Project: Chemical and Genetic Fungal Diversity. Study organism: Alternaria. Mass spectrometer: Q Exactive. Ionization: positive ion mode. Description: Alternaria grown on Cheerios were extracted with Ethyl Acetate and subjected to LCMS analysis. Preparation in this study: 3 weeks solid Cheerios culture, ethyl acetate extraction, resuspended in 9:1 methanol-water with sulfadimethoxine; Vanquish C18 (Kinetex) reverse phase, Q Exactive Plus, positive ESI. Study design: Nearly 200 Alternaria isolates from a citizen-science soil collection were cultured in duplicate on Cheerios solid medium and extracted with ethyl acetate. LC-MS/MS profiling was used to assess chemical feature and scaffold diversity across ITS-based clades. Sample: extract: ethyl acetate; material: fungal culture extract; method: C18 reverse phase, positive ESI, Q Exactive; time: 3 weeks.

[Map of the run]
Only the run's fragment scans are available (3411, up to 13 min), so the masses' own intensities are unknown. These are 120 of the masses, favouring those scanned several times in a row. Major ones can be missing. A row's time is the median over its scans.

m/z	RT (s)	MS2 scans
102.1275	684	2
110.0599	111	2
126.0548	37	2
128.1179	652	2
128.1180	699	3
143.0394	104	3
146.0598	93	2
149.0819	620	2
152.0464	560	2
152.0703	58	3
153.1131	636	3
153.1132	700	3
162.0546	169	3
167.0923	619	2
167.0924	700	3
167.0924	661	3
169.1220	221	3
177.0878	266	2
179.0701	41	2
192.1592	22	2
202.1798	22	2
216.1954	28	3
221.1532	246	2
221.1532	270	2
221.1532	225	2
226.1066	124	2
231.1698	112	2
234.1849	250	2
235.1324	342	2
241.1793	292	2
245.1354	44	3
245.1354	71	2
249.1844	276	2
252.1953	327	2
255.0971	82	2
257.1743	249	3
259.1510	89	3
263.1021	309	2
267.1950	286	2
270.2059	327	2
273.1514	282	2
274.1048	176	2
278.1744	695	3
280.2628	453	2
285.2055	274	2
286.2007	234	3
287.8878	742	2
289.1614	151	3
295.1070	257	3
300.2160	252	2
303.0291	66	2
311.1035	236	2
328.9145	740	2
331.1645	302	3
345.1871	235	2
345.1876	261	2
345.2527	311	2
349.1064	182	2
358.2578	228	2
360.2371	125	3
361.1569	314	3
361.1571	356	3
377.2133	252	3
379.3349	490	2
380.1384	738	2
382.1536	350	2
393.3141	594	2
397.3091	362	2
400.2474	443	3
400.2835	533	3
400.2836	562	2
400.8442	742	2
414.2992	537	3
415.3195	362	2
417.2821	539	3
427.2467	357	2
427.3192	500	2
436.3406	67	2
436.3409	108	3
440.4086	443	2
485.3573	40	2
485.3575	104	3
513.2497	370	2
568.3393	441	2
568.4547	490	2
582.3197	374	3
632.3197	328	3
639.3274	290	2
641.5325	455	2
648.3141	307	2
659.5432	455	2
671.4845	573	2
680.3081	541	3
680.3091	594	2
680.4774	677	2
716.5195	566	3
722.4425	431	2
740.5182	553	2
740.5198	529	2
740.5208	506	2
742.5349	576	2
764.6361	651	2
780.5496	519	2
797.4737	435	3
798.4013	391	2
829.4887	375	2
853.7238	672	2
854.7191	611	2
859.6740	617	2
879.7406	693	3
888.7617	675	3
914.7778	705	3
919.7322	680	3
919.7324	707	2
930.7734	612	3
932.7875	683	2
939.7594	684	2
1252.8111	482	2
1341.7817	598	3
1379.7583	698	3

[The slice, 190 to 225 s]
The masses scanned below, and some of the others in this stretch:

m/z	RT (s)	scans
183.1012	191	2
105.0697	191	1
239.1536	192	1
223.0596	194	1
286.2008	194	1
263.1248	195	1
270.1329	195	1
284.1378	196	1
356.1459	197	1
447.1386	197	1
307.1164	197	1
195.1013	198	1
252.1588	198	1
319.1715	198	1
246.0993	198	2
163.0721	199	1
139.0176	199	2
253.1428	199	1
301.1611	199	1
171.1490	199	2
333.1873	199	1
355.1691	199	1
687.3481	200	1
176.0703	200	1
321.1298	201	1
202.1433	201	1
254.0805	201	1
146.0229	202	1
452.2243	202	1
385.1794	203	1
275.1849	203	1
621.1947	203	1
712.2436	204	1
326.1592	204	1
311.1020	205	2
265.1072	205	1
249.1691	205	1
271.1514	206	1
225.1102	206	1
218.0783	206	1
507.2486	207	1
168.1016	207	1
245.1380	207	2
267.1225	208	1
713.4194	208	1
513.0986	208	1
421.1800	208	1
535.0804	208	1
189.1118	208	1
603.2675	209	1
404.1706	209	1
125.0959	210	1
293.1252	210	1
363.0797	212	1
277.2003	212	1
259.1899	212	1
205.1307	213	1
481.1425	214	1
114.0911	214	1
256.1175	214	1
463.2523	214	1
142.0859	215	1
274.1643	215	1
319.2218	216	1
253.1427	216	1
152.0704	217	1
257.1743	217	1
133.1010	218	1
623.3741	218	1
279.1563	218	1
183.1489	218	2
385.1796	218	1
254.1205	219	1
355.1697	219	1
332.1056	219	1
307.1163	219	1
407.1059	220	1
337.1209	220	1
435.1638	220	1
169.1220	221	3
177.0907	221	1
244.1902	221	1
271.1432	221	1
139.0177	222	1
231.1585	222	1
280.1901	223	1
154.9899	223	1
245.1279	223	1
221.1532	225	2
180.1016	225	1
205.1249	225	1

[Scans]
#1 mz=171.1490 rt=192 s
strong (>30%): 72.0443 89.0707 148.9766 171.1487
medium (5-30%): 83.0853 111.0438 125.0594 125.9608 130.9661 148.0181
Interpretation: Ion C9H19N2O+, likely [M+H]+ of C9H18N2O; structure open.

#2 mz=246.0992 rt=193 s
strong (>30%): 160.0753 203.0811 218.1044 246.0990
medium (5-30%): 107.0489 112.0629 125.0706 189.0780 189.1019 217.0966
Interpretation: Likely metal adduct ion. Estimated probability 0.54.

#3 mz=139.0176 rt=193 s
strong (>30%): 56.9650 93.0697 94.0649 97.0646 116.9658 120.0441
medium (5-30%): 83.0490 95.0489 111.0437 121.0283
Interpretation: No annotation.

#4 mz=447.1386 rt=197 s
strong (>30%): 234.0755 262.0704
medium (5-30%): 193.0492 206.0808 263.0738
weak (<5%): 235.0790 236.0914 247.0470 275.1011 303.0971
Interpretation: Putatively Trichodermamide C (C21H22N2O9, [M+H]+): COc1ccc2cc(N(C)C(=O)C3=NOC4C(O)C=CC(O)C4(O)C3)c(=O)oc2c1OC.
Annotated peaks: 193.0492 C10H9O4+ | 206.0808 C11H12NO3+ | 234.0755 C12H12NO4+ from *N(C)c1cc2ccc(OC)c(OC)c2oc1=O | 236.0914 C12H14NO4+ from *N(C)c1cc2ccc(OC)c(OC)c2oc1=O | 262.0704 C13H12NO5+ from *C(=O)N(C)c1cc2ccc(OC)c(OC)c2oc1=O | 275.1011 C14H15N2O4+ | 303.0971 C15H15N2O5+

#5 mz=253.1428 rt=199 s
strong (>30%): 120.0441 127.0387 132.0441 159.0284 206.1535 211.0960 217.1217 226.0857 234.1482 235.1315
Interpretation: Best ion formula, uncertain: C14H21O4+. Estimated probability 0.85.
Possible structures for C14H20O4 [M+H]+ (probability): CC1CCCCC2C(=O)C=CC(O)C2CC(=O)O1 0.20 | Pestalotioprolide F, CC1CCCC(O)C=CC=CC(O)C=CC(=O)O1 0.05 | 3alpha-Hydroxyoreadone, CC1(C)C(O)CC(=O)C2C3C(=CCC21)COC3O 0.03 | something else 0.72
Annotated peaks: 127.0387 C6H7O3+ | 211.0960 C11H15O4+ (C3H6 lost) | 217.1217 C14H17O2+ (2 H2O lost) | 235.1315 C14H19O3+ (H2O lost)

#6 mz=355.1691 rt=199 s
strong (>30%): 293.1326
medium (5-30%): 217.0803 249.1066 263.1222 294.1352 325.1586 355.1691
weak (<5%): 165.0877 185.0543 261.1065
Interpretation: Best ion formula, uncertain: C12H24N6NaO5+. Estimated probability 0.67.
Possible structures for C12H24N6O5 [M+Na]+ (probability): COCN(COC)c1nc(NCO)nc(N(COC)COC)n1 0.20 | COCNc1nc(N(CO)COC)nc(N(COC)COC)n1 0.15 | something else 0.65
Annotated peaks: 249.1066 C8H14N6NaO2+ | 263.1222 C9H16N6NaO2+ (C3H8O3 lost) | 293.1326 C10H18N6NaO3+ (C2H6O2 lost) | 325.1586 C11H22N6NaO4+ (CH2O lost) | 355.1691 precursor

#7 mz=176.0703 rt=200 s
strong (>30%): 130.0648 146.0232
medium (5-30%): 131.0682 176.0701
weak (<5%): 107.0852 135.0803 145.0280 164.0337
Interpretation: Ion C10H10NO2+, likely [M+H]+ of C10H9NO2; structure open. Estimated probability 0.94.
Possible structures for C10H9NO2 [M+H]+ (probability): Indole-3-acetic acid, O=C(O)Cc1c[nH]c2ccccc12 0.50 | something else 0.50
Annotated peaks: 130.0648 C9H8N+ (CH2O2 lost) | 176.0701 precursor

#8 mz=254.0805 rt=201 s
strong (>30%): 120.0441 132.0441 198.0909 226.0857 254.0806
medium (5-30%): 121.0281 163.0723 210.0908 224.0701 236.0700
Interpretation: Ion formula C15H12NO3+; adduct and structure open. Estimated probability 0.99.
Annotated peaks: 120.0441 C7H6NO+ | 121.0281 C7H5O2+ | 132.0441 C8H6NO+ | 198.0909 C13H12NO+ (C2O2 lost) | 210.0908 C14H12NO+ (CO2 lost) | 224.0701 C14H10NO2+ (CH2O lost) | 226.0857 C14H12NO2+ (CO lost) | 236.0700 C15H10NO2+ (H2O lost) | 254.0806 precursor

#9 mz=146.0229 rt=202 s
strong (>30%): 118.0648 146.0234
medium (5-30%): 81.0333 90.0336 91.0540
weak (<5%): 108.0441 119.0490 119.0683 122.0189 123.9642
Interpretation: Ion formula C8H4NO2+; adduct and structure open.

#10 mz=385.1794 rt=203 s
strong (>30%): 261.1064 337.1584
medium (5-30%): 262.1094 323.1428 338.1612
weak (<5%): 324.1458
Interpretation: Best ion formula, uncertain: C13H26N6NaO6+. Estimated probability 0.67.
Possible structures for C13H26N6O6 [M+Na]+ (probability): COCN(COC)c1nc(N(CO)CO)nc(N(COC)COC)n1 0.32 | COCN(CO)c1nc(N(CO)COC)nc(N(COC)COC)n1 0.12 | something else 0.56
Annotated peaks: 261.1064 C8H15N5O5+• | 323.1428 C11H20N6NaO4+ (C2H6O2 lost) | 337.1584 C12H22N6NaO4+ (CH4O2 lost)

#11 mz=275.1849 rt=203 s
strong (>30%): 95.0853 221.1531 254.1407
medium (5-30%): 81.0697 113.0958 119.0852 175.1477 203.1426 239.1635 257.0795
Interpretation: Ion C14H27O5+, likely [M+H]+ of C14H26O5; structure open. Estimated probability 0.84.
Annotated peaks: 81.0697 C6H9+ | 95.0853 C7H11+ | 113.0958 C7H13O+ | 119.0852 C9H11+ | 175.1477 C13H19+ | 203.1426 C14H19O+ | 221.1531 C14H21O2+ (3 H2O lost) | 239.1635 C14H23O3+ (2 H2O lost)

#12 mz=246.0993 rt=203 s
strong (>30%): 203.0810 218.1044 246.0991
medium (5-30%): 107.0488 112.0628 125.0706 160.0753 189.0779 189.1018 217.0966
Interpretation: Likely metal adduct ion. Estimated probability 0.54.

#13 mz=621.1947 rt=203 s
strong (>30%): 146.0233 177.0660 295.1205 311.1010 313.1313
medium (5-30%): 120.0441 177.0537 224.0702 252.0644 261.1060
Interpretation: Best ion formula, uncertain: C34H29N4O8+. Estimated probability 0.75.
Annotated peaks: 120.0441 C7H6NO+ | 177.0537 C10H9O3+ | 177.0660 C9H9N2O2+ | 224.0702 C14H10NO2+ | 252.0644 C15H10NO3+ | 295.1205 C18H17NO3+• | 311.1010 C17H15N2O4+

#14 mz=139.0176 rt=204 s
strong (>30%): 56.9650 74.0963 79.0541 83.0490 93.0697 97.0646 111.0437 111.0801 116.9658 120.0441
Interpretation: Not annotated.

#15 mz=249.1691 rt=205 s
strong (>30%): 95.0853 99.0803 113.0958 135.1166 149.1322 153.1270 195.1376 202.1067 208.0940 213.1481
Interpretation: Precursor loses 2 H2O to 213.1481, 3 H2O to 195.1376. Low-mass fragments fit 113.0958 C7H13O+, 99.0803 C6H11O+.

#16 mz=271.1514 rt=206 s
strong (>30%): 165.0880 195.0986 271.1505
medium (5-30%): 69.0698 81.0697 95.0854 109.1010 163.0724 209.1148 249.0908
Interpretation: Ion formula C12H24NaO5+; adduct and structure open. This ion alone may not settle the call. Estimated probability 0.93.
Annotated peaks: 69.0698 C5H9+ | 81.0697 C6H9+ | 95.0854 C7H11+ | 109.1010 C8H13+ | 165.0880 C8H14NaO2+ | 195.0986 C9H16NaO3+ (C3H8O2 lost) | 209.1148 C10H18NaO3+ (C2H6O2 lost) | 271.1505 precursor

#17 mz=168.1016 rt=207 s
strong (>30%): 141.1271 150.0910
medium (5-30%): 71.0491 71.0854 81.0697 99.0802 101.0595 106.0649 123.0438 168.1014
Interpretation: Ion C9H14NO2+, likely [M+H]+ of C9H13NO2; structure open. Estimated probability 0.99.
Possible structures for C9H13NO2 [M+H]+ (probability): 5-pyrrol-1-ylpentanoic acid, O=C(O)CCCCn1cccc1 0.26 | 3-methyl-4-(1H-pyrrol-2-yl)butanoic acid, CC(CC(=O)O)Cc1ccc[nH]1 0.04 | something else 0.70
Annotated peaks: 71.0491 C4H7O+ (C5H7NO lost) | 71.0854 C5H11+ (C4H3NO2 lost) | 81.0697 C6H9+ (C3H5NO2 lost) | 99.0802 C6H11O+ (C3H3NO lost) | 101.0595 C5H9O2+ (C4H5N lost) | 106.0649 C7H8N+ (C2H6O2 lost) | 123.0438 C7H7O2+ (C2H7N lost) | 150.0910 C9H12NO+ (H2O lost) | 168.1014 precursor

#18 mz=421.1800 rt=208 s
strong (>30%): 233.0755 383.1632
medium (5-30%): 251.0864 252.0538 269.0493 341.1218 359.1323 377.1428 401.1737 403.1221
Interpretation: Precursor loses HF to 401.1737.

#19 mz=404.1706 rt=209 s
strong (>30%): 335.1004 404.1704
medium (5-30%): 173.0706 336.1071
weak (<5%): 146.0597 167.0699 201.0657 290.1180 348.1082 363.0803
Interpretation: Best ion formula, uncertain: C22H22N5O3+. Estimated probability 0.61.
Possible structures for C22H21N5O3 [M+H]+ (probability): Roquefortine L, C=CC(C)(C)C12CC3C(=O)NC(=Cc4cnc[nH]4)C(=O)N3C1=[N+]([O-])c1ccccc12 0.22 | something else 0.78
Annotated peaks: 146.0597 C9H8NO+ | 167.0699 C9H11O3+ | 173.0706 C10H9N2O+ | 201.0657 C11H9N2O2+ | 335.1004 C17H13N5O3+• | 348.1082 C18H14N5O3+ (C4H8 lost) | 404.1704 precursor

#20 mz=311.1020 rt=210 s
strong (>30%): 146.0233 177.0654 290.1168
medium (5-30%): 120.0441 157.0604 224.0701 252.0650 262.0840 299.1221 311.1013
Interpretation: [M+H]+ of C17H14N2O4; a weak lead is Cyclopenol, CN1C(=O)c2ccccc2N=C(O)C12OC2c1cccc(O)c1 or something close to it. Estimated probability 0.63. Likely class: Benzodiazepines.
Possible structures for C17H14N2O4 [M+H]+ (probability): Cyclopenol, CN1C(=O)c2ccccc2N=C(O)C12OC2c1cccc(O)c1 0.48 | CN1C(=O)c2ccccc2NC(=O)C12OC2c1ccc(O)cc1 (in silico) 0.03 | something else 0.49
Annotated peaks: 120.0441 C7H6NO+ | 157.0604 C6H9N2O3+ | 177.0654 C9H9N2O2+ | 224.0701 C14H10NO2+ (C3H5NO2 lost) | 252.0650 C15H10NO3+ (C2H5NO lost) | 311.1013 precursor

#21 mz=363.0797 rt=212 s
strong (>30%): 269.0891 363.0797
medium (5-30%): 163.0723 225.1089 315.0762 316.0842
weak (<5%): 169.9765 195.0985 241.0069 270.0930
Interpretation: Ion C15H20N2NaO3S2+, likely [M+Na]+ of C15H20N2O3S2; structure open. Estimated probability 0.83. Likely class: Carboxylic acids and derivatives.
Annotated peaks: 163.0723 C8H12NaO2+ | 241.0069 C7H10N2NaO2S2+ | 269.0891 C13H14N2NaO3+ (C2H6S2 lost) | 315.0762 C14H16N2NaO3S+ (CH4S lost) | 316.0842 C14H17N2NaO3S+• | 363.0797 precursor

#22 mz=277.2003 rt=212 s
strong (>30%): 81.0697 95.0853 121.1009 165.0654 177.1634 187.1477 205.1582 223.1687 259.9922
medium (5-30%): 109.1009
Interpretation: Ion C14H29O5+, likely [M+H]+ of C14H28O5; structure open. Estimated probability 0.96.
Annotated peaks: 81.0697 C6H9+ | 95.0853 C7H11+ | 109.1009 C8H13+ | 121.1009 C9H13+ | 177.1634 C13H21+ | 187.1477 C14H19+ | 205.1582 C14H21O+ | 223.1687 C14H23O2+ (3 H2O lost)

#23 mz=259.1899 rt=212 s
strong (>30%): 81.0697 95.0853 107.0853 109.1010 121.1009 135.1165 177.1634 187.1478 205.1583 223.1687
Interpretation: Elutes with scan 22, and together they fit one molecule, C14H28O5, as [M+H]+ there and [M+H-H2O]+ here. The ion is then C14H27O4+.
Annotated peaks: 81.0697 C6H9+ | 95.0853 C7H11+ | 107.0853 C8H11+ | 109.1010 C8H13+ | 121.1009 C9H13+ | 135.1165 C10H15+ | 177.1634 C13H21+ | 187.1478 C14H19+ | 205.1583 C14H21O+ (3 H2O lost) | 223.1687 C14H23O2+ (2 H2O lost)

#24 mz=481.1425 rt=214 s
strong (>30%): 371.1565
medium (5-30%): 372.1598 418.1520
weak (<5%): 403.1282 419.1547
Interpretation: Ranked ion formulas (unconfirmed): C25H25N2O6S+ 0.12.

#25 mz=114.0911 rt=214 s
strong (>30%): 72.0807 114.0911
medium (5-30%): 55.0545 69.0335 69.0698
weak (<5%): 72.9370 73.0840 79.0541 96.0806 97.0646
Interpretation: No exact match. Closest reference: beta-Homovaline, CC(C)C(N)CC(=O)O ([M+H]+ 132.1019), shifted by -18.0106 (-H2O). Ion formula C6H12NO+. Reads as water lost: an anhydro form, or an in-source dehydration ion of the same compound. The scaffold is a hypothesis.
Annotated peaks: 55.0545 C4H7+ (C2H5NO lost) | 69.0698 C5H9+ (CH3NO lost) | 72.0807 C4H10N+ (C2H2O lost) | 79.0541 C6H7+ (H2O + NH3 lost) | 97.0646 C6H9O+ (NH3 lost) | 114.0911 precursor

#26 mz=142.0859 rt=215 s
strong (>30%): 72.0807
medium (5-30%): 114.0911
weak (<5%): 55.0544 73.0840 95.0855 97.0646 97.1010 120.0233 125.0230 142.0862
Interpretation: Ion formula C7H12NO2+; adduct and structure open. Estimated probability 0.99.
Annotated peaks: 55.0544 C4H7+ (C3H5NO2 lost) | 72.0807 C4H10N+ (C3H2O2 lost) | 114.0911 C6H12NO+ (CO lost) | 142.0862 precursor

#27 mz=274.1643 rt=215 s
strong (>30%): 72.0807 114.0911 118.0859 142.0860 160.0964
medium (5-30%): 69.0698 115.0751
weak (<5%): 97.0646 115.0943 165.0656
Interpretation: Ion C13H24NO5+, likely [M+H]+ of C13H23NO5; structure open. Estimated probability 0.99. Likely class: Carboxylic acids and derivatives.
Annotated peaks: 69.0698 C5H9+ | 72.0807 C4H10N+ | 114.0911 C6H12NO+ | 115.0751 C6H11O2+ | 118.0859 C5H12NO2+ | 142.0860 C7H12NO2+ | 160.0964 C7H14NO3+

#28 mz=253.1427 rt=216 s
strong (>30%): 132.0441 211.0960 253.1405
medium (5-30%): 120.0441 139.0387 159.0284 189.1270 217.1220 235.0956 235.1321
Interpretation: Precursor loses H2O to 235.1321, 2 H2O to 217.1220, C3H6 to 211.0960, CH2O2 + H2O to 189.1270. Low-mass fragments fit 139.0387 C7H7O3+.

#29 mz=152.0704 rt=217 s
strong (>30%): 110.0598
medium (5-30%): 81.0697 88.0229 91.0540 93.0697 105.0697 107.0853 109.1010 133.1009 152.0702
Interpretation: Ion C8H10NO2+, likely [M+H]+ of C8H9NO2; structure open. Estimated probability 0.81.
Possible structures for C8H9NO2 [M+H]+ (probability): Acetaminophen, CC(=O)Nc1ccc(O)cc1 0.35 | 3-Acetamidophenol, CC(=O)Nc1cccc(O)c1 0.05 | 1H-azepin-2-yl acetate, CC(=O)OC1=CC=CC=CN1 0.05 | something else 0.55
Annotated peaks: 81.0697 C6H9+ (C2HNO2 lost) | 91.0540 C7H7+ (CH3NO2 lost) | 93.0697 C7H9+ (CHNO2 lost) | 110.0598 C6H8NO+ (C2H2O lost) | 152.0702 precursor

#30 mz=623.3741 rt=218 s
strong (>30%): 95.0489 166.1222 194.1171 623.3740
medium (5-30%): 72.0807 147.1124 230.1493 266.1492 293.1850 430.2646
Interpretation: Best ion formula, uncertain: C30H51N6O8+. Estimated probability 0.54.
Annotated peaks: 72.0807 C4H10N+ | 95.0489 C6H7O+ | 147.1124 C6H15N2O2+ | 166.1222 C10H16NO+ | 194.1171 C11H16NO2+ | 230.1493 C10H20N3O3+ | 266.1492 C13H20N3O3+ | 293.1850 C16H25N2O3+ | 430.2646 C19H36N5O6+ | 623.3740 precursor

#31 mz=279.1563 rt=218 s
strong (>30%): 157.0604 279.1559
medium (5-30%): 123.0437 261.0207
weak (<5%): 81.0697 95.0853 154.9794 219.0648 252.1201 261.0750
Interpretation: Best ion formula, uncertain: C14H24NaO4+. This ion alone may not settle the call.

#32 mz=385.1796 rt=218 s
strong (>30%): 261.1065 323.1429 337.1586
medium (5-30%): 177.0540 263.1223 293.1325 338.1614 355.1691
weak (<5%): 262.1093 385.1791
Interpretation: Best ion formula, uncertain: C13H26N6NaO6+. Estimated probability 0.67.
Possible structures for C13H26N6O6 [M+Na]+ (probability): COCN(COC)c1nc(N(CO)CO)nc(N(COC)COC)n1 0.32 | COCN(CO)c1nc(N(CO)COC)nc(N(COC)COC)n1 0.12 | something else 0.56
Annotated peaks: 261.1065 C8H15N5O5+• | 293.1325 C10H18N6NaO3+ (C3H8O3 lost) | 323.1429 C11H20N6NaO4+ (C2H6O2 lost) | 337.1586 C12H22N6NaO4+ (CH4O2 lost) | 355.1691 C12H24N6NaO5+ (CH2O lost) | 385.1791 precursor

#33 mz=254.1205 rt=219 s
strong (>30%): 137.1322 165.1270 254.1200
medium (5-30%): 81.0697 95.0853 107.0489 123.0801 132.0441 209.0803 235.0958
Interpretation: Ranked ion formulas (unconfirmed): C13H20NO2S+ 0.50. Low-mass fragments fit 165.1270 C11H17O+, 137.1322 C10H17+, 123.0801 C8H11O+, 107.0489 C7H7O+, 95.0853 C7H11+, 81.0697 C6H9+.

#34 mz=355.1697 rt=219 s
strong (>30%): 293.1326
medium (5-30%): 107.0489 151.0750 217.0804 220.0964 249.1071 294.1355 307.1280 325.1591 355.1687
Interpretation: Best ion formula, uncertain: C12H24N6NaO5+. Estimated probability 0.67.
Possible structures for C12H24N6O5 [M+Na]+ (probability): COCN(COC)c1nc(NCO)nc(N(COC)COC)n1 0.20 | COCNc1nc(N(CO)COC)nc(N(COC)COC)n1 0.15 | something else 0.65
Annotated peaks: 107.0489 C7H7O+ | 249.1071 C8H14N6NaO2+ | 293.1326 C10H18N6NaO3+ (C2H6O2 lost) | 325.1591 C11H22N6NaO4+ (CH2O lost) | 355.1687 precursor

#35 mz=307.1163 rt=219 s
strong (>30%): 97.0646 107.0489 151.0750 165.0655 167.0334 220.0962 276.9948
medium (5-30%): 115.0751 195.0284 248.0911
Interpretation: Best ion formula, uncertain: C16H19O6+. This scan alone may not settle the call. Estimated probability 0.76.
Annotated peaks: 97.0646 C6H9O+ | 107.0489 C7H7O+ | 115.0751 C6H11O2+ | 151.0750 C9H11O2+ | 167.0334 C8H7O4+ | 195.0284 C9H7O5+

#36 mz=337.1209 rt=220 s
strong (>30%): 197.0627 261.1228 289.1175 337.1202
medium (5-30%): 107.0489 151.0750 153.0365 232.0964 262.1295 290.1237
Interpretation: Ion C16H21N2O4S+, likely [M+H]+ of C16H20N2O4S; structure open. Estimated probability 0.84.
Possible structures for C16H20N2O4S [M+H]+ (probability): CSC1C(=O)N(C)C(=Cc2ccc(OCCO)cc2)C(=O)N1C (in silico) 0.11 | something else 0.89
Annotated peaks: 107.0489 C7H7O+ | 151.0750 C9H11O2+ | 153.0365 C8H9OS+ | 197.0627 C10H13O2S+ | 232.0964 C13H14NO3+ | 261.1228 C14H17N2O3+ (C2H4OS lost) | 289.1175 C15H17N2O4+ (CH4S lost) | 337.1202 precursor

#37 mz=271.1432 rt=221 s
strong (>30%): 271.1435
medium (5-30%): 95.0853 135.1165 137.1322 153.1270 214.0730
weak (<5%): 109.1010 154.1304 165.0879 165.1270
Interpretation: Best ion formula, uncertain: C16H19N2O2+. This scan alone may not settle the call. Estimated probability 0.77.
Possible structures for C16H18N2O2 [M+H]+ (probability): Quinolactacin A, CCC(C)C1N=C(O)c2c1n(C)c1ccccc1c2=O 0.32 | Quinocitrinine B, CCC(C)C1NC(=O)c2cc3ccc(=O)cc-3n(C)c21 0.17 | something else 0.51
Annotated peaks: 95.0853 C7H11+ | 109.1010 C8H13+ | 135.1165 C10H15+ | 214.0730 C12H10N2O2+• | 271.1435 precursor

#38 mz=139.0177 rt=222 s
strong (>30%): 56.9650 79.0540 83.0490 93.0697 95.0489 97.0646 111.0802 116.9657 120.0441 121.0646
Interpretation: No confident match or formula.

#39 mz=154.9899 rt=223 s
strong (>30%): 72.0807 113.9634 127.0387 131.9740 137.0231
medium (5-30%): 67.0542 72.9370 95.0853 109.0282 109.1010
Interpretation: Probably not a sample metabolite as such: iron adduct ion, FeC4H7N2O+. Estimated probability 0.93.

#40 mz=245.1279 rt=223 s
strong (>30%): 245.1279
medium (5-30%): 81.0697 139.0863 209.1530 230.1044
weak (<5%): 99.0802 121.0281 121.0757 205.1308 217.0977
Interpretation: Best ion formula, uncertain: C14H17N2O2+. Estimated probability 0.86.
Annotated peaks: 81.0697 C6H9+ | 99.0802 C6H11O+ | 121.0281 C7H5O2+ | 121.0757 C7H9N2+ | 139.0863 C7H11N2O+ | 217.0977 C12H13N2O2+ (C2H4 lost) | 230.1044 C13H14N2O2+• | 245.1279 precursor

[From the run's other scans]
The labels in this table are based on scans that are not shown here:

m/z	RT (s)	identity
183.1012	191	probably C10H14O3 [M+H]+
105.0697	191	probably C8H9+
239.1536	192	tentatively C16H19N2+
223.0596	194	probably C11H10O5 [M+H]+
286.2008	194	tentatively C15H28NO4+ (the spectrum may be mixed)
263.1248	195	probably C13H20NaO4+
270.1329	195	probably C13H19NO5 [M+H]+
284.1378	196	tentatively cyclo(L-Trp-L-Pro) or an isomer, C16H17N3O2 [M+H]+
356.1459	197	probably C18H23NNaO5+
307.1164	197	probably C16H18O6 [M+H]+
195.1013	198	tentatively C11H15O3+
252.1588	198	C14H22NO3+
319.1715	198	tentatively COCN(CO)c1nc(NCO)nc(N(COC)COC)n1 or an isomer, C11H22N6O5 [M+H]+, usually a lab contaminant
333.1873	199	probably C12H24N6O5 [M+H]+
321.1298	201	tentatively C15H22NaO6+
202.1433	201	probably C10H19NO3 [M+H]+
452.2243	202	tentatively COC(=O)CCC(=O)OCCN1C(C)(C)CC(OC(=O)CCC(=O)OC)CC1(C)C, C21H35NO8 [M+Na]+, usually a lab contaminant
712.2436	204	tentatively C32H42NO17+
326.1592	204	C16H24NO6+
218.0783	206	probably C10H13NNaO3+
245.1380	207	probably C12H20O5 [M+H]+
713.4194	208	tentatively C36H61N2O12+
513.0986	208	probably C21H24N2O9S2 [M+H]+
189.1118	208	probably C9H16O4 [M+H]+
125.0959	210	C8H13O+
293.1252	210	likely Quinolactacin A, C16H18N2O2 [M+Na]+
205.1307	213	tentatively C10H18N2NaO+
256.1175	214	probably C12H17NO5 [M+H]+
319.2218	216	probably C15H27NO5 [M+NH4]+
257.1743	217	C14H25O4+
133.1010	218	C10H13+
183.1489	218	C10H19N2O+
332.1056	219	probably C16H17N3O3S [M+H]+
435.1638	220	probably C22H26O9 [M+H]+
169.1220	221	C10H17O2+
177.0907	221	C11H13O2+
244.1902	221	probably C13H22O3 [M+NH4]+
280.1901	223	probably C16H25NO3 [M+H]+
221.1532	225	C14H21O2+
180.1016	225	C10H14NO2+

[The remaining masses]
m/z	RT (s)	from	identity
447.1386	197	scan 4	putatively Trichodermamide C, C21H22N2O9 [M+H]+
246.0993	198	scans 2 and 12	probably a metal adduct ion
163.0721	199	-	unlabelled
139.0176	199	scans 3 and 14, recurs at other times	unlabelled (perhaps background, or a peak's tail)
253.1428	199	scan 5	tentatively C14H21O4+
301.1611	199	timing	probably [M+H-H2O]+ of the molecule that gives 319.1715 (tentatively COCN(CO)c1nc(NCO)nc(N(COC)COC)n1 or an isomer), usually a lab contaminant
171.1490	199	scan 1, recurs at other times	probably C9H18N2O [M+H]+ (perhaps background, or a peak's tail)
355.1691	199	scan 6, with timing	probably [M+Na]+ of the molecule that gives 333.1873 (C12H24N6O5)
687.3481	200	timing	probably [2M+Na]+ of the molecule that gives 333.1873 (C12H24N6O5)
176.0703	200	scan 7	probably C10H9NO2 [M+H]+
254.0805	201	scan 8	C15H12NO3+
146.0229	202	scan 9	probably C8H4NO2+
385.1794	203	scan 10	tentatively C13H26N6NaO6+
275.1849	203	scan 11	probably C14H26O5 [M+H]+
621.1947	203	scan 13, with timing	probably [2M+H]+ of the molecule that gives 311.1020 (tentatively Cyclopenol or an isomer)
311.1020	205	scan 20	tentatively Cyclopenol or an isomer, C17H14N2O4 [M+H]+
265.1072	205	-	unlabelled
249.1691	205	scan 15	unlabelled
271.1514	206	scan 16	probably C12H24NaO5+
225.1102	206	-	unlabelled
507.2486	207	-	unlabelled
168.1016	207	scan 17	probably C9H13NO2 [M+H]+
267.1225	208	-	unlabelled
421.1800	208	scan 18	unlabelled
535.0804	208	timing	probably [M+Na]+ of the molecule that gives 513.0986 (C21H24N2O9S2)
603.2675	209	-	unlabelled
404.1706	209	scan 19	tentatively C22H22N5O3+
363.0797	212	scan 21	probably C15H20N2O3S2 [M+Na]+
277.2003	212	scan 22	probably C14H28O5 [M+H]+
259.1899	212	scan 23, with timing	probably [M+H-H2O]+ of the molecule that gives 277.2003 (C14H28O5)
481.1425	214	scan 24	unlabelled
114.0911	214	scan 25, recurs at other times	C6H12NO+ (perhaps background, or a peak's tail)
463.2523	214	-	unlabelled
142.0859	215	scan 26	C7H12NO2+
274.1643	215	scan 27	probably C13H23NO5 [M+H]+
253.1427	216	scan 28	unlabelled
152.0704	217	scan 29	probably C8H9NO2 [M+H]+
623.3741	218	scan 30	tentatively C30H51N6O8+
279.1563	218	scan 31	tentatively C14H24NaO4+
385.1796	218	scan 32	tentatively C13H26N6NaO6+
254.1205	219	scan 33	unlabelled
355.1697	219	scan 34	tentatively C12H24N6NaO5+
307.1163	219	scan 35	tentatively C16H19O6+
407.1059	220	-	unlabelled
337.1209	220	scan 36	probably C16H20N2O4S [M+H]+
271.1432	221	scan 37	tentatively C16H19N2O2+
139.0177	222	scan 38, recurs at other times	unlabelled (perhaps background, or a peak's tail)
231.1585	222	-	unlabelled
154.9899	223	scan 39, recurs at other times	probably an iron adduct ion (perhaps background, or a peak's tail)
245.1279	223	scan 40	tentatively C14H17N2O2+
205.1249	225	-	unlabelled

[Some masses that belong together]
- At 198 s, 2 masses probably come from one molecule, tentatively COCN(CO)c1nc(NCO)nc(N(COC)COC)n1 or an isomer (C11H22N6O5), usually a lab contaminant: 319.1715 [M+H]+ and 301.1611 [M+H-H2O]+.
- At 199 s, 3 masses probably come from one molecule, C12H24N6O5: 333.1873 [M+H]+, 355.1691 [M+Na]+ and 687.3481 [2M+Na]+.
- At 205 s, 2 masses probably come from one molecule, tentatively Cyclopenol or an isomer (C17H14N2O4): 311.1020 [M+H]+ and 621.1947 [2M+H]+.
- At 208 s, 2 masses probably come from one molecule, C21H24N2O9S2: 513.0986 [M+H]+ and 535.0804 [M+Na]+.
- At 212 s, 2 masses probably come from one molecule, C14H28O5: 277.2003 [M+H]+ and 259.1899 [M+H-H2O]+.